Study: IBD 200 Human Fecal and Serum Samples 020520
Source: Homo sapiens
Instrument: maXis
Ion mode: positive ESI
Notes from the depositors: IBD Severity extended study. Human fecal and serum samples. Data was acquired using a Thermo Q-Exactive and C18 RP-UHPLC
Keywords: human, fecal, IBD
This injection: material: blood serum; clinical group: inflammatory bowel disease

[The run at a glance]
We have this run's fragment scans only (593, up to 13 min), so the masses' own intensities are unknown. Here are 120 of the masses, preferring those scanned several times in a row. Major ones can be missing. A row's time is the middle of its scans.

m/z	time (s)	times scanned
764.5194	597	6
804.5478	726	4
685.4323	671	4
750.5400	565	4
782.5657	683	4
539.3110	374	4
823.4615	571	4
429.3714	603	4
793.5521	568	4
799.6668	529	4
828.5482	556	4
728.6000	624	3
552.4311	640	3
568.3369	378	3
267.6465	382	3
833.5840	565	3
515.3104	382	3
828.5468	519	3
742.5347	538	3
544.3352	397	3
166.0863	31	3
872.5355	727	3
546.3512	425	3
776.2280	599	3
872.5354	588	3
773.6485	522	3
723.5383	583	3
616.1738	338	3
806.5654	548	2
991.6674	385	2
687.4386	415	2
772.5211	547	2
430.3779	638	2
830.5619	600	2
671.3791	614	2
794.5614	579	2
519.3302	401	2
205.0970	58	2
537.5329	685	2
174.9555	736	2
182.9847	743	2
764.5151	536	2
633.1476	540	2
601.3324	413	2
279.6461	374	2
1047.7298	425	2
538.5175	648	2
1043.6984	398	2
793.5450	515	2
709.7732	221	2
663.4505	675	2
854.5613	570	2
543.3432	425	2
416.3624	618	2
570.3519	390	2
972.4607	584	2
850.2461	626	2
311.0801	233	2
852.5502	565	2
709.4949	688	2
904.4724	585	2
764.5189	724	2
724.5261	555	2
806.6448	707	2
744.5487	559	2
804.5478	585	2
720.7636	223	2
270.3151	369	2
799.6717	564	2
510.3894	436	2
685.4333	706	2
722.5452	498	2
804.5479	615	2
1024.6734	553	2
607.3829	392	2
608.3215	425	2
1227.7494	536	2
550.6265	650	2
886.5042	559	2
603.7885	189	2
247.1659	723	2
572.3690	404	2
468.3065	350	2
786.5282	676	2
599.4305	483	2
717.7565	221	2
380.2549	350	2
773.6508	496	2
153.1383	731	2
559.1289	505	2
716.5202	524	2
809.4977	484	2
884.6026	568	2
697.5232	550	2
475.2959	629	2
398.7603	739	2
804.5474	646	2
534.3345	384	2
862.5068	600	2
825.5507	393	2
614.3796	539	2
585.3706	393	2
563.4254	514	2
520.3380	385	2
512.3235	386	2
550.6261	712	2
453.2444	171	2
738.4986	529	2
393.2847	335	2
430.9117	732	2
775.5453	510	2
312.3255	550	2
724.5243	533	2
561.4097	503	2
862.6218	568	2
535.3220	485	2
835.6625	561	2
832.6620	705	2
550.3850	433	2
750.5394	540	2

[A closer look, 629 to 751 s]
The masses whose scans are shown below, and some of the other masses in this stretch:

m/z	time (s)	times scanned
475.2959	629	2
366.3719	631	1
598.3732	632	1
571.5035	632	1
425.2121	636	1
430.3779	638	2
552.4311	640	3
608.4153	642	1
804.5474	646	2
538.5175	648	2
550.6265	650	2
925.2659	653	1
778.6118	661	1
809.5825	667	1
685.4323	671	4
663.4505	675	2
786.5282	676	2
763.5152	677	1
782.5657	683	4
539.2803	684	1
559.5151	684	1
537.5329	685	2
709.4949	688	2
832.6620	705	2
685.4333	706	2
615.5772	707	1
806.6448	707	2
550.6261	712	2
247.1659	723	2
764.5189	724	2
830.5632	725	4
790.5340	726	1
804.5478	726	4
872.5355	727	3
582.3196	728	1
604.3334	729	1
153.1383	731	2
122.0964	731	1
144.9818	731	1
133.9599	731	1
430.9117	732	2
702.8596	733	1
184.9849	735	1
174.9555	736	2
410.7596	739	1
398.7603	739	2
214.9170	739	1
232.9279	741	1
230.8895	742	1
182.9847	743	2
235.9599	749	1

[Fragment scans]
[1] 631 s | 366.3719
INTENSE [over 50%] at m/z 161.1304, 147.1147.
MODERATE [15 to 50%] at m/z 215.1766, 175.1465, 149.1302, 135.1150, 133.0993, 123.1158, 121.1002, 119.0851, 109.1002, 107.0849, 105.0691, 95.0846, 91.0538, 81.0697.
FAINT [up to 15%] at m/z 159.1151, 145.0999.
Low-mass fragments fit 119.0851 C9H11+, 91.0538 C7H7+, 81.0697 C6H9+. Possible markers: 91.0538 (benzyl or tropylium).

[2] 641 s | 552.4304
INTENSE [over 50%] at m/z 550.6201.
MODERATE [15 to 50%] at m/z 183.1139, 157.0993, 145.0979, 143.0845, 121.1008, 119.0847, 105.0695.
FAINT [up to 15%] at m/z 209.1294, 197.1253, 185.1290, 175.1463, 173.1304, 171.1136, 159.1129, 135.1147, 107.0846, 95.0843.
Low-mass fragments fit 145.0979 C6H13N2O2+, 121.1008 C9H13+, 105.0695 C8H9+.

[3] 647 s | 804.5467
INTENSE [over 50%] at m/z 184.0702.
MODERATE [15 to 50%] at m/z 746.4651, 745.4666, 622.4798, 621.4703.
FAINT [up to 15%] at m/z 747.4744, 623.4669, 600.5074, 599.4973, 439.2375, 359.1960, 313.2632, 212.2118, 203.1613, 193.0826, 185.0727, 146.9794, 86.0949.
Tentative composition C46H79NO8P+. A better scan would help confirm this.

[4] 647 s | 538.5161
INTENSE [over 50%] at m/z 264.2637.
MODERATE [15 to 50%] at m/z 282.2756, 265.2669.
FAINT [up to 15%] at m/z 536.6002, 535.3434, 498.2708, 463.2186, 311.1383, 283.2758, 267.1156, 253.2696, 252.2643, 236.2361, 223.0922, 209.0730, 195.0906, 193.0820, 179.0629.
Ion formula C34H68NO3+; adduct and structure open. A better scan would help confirm this. Much of the strong signal is not assigned to this ion.

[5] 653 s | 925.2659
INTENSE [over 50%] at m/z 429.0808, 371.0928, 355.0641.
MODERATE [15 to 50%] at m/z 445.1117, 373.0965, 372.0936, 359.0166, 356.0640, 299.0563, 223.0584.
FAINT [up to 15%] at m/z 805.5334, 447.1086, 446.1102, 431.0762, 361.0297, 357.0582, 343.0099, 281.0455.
Likely siloxane background ion. A better scan would help confirm this. Estimated probability 0.93.

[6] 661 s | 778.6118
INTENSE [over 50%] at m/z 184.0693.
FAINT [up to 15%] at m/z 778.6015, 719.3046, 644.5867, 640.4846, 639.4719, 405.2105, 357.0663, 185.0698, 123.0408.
Tentative composition C46H84NO8+. A better scan would help confirm this. Much of the strong signal is not assigned to this ion.

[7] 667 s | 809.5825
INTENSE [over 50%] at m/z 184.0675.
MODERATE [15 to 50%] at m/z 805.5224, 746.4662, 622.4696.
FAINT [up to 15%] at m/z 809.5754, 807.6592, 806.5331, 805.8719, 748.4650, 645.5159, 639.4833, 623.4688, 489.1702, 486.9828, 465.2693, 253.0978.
Tentative composition C46H83NO8P+. What was isolated is the M+1 isotope of that ion.

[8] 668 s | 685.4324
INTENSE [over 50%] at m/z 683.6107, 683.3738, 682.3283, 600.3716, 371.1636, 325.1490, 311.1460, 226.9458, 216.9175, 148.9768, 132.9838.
Tentative composition C42H63NaO4P+. Another ion of the same compound would help confirm this.

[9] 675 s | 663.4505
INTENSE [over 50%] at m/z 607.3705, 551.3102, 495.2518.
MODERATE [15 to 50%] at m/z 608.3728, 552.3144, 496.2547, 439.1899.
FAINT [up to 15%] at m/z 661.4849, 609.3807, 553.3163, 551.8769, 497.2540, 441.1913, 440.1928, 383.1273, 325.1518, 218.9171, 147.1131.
Ion formula C42H64O4P+; adduct and structure open. A better scan would help confirm this. Much of the strong signal is not assigned to this ion.

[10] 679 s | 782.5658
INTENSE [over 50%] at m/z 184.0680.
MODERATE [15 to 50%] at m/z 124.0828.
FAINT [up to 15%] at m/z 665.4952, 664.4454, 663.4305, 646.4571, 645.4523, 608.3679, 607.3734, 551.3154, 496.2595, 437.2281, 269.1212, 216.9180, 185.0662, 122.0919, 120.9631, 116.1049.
Tentative composition C44H81NO8P+. Much of the strong signal is not assigned to this ion.

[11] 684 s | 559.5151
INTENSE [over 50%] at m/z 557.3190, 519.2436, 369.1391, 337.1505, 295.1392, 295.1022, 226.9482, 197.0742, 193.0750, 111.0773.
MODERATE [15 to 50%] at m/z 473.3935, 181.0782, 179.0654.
Ion formula C34H68N2NaO2+; adduct and structure open. Another ion of the same compound would help confirm this.

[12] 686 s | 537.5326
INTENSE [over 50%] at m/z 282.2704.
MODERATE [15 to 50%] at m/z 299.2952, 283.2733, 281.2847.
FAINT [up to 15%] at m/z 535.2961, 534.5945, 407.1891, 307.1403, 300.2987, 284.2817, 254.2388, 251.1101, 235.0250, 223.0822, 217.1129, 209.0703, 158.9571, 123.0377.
Ion formula C34H69N2O2+; adduct and structure open. A better scan would help confirm this. Much of the strong signal is not assigned to this ion.

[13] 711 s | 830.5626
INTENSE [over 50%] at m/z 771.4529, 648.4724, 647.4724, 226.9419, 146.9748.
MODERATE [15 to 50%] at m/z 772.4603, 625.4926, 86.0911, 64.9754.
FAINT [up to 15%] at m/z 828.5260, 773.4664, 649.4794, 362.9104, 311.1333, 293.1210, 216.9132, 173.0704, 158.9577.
Tentative composition C46H82NNaO8P+. A better scan would help confirm this.

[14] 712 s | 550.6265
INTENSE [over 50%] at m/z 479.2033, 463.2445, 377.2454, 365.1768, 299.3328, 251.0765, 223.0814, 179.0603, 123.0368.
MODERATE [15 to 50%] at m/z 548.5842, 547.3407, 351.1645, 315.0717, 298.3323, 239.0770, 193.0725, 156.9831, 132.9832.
Tentative composition C38H80N+. A better scan would help confirm this.

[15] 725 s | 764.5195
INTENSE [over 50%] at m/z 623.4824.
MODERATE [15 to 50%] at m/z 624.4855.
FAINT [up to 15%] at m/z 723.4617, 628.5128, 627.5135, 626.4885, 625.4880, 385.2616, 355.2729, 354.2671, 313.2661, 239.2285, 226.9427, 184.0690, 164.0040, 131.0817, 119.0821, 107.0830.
Tentative composition C43H75NO8P+. Estimated probability 0.78. Likely class: Glycerophospholipids. A better scan would help confirm this.
Fragment ions: 623.4824 C37H68O5P+ (loss of C6H7NO3) | 627.5135 C37H72O5P+ (loss of C6H3NO3)

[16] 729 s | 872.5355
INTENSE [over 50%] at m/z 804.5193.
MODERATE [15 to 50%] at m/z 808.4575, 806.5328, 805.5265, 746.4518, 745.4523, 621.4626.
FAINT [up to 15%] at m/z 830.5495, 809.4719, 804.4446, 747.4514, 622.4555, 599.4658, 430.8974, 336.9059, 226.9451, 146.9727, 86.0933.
Tentative composition C47H80NNaO10P+. Another ion of the same compound would help confirm this. Estimated probability 0.56.

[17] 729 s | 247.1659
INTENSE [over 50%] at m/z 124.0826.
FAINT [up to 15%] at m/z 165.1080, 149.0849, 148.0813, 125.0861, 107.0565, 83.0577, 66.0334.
Tentative composition C12H19N6+. A better scan would help confirm this. Much of the strong signal is not assigned to this ion.

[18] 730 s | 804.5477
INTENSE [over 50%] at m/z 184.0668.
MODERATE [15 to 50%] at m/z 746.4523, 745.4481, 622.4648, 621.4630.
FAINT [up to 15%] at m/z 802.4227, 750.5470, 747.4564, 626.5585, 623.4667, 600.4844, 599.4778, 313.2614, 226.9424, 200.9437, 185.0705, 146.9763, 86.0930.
Tentative composition C46H79NO8P+. A better scan would help confirm this. Much of the strong signal is not assigned to this ion.

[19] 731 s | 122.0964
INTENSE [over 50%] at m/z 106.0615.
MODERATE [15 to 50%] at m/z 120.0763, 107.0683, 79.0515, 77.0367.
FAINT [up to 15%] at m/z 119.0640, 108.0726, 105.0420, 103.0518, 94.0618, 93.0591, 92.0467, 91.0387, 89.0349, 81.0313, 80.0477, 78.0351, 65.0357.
Ion formula C8H12N+; adduct and structure open. A better scan would help confirm this. Much of the strong signal is not assigned to this ion.

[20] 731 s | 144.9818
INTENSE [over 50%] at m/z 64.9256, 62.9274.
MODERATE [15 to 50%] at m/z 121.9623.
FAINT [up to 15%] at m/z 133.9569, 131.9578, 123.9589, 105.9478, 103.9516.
Likely inorganic or metal-containing ion. Estimated probability 0.80.

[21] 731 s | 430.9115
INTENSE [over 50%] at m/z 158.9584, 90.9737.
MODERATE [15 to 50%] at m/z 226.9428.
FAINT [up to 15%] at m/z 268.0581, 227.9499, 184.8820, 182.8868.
Likely salt cluster ion. A better scan would help confirm this. Estimated probability 0.59.

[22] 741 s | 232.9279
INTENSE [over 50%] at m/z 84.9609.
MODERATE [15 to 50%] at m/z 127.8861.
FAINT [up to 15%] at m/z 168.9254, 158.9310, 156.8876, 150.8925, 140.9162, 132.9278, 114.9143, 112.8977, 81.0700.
Likely inorganic or metal-containing ion. Estimated probability 0.80.

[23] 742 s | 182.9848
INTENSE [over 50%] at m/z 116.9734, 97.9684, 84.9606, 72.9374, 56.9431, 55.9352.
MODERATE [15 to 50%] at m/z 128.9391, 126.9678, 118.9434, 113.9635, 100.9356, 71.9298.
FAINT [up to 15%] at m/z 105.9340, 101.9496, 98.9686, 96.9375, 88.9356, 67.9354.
Likely inorganic or metal-containing ion. Estimated probability 0.80.

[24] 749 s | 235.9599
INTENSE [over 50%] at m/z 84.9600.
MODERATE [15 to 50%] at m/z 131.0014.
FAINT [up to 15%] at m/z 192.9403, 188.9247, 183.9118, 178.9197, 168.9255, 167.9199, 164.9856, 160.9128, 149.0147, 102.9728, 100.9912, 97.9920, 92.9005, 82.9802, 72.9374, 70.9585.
Likely inorganic or metal-containing ion. Estimated probability 0.65.

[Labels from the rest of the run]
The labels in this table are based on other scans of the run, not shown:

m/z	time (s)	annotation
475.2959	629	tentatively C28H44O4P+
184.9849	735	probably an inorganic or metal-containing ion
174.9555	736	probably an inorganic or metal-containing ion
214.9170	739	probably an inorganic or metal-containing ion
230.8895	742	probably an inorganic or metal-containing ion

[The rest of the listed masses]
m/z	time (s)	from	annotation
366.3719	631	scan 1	no label
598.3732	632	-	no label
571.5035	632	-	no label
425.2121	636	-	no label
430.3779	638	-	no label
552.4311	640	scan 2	no label
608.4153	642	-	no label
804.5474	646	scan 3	tentatively C46H79NO8P+
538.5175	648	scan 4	probably C34H68NO3+ (the spectrum may be mixed)
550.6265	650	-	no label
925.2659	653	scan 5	probably a siloxane background ion
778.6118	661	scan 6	tentatively C46H84NO8+ (the spectrum may be mixed)
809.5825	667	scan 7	perhaps an isotope peak of C46H83NO8P+
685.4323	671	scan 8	tentatively C42H63NaO4P+
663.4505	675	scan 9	probably C42H64O4P+ (the spectrum may be mixed)
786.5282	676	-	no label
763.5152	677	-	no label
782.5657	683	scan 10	tentatively C44H81NO8P+ (the spectrum may be mixed)
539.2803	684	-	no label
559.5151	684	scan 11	probably C34H68N2NaO2+
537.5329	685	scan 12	probably C34H69N2O2+ (the spectrum may be mixed)
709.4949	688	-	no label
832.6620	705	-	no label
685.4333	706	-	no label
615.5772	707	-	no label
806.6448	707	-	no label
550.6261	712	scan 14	tentatively C38H80N+
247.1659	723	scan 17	tentatively C12H19N6+ (the spectrum may be mixed)
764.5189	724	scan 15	tentatively C43H75NO8P+
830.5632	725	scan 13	tentatively C46H82NNaO8P+
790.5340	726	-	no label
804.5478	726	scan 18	tentatively C46H79NO8P+ (the spectrum may be mixed)
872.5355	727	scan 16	tentatively C47H80NNaO10P+
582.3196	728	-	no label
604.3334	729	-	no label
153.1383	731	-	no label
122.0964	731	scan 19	probably C8H12N+ (the spectrum may be mixed)
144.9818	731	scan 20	probably an inorganic or metal-containing ion
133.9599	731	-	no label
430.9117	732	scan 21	probably a salt cluster ion
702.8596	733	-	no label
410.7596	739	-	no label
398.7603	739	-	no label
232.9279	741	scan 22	probably an inorganic or metal-containing ion
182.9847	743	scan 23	probably an inorganic or metal-containing ion
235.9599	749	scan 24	probably an inorganic or metal-containing ion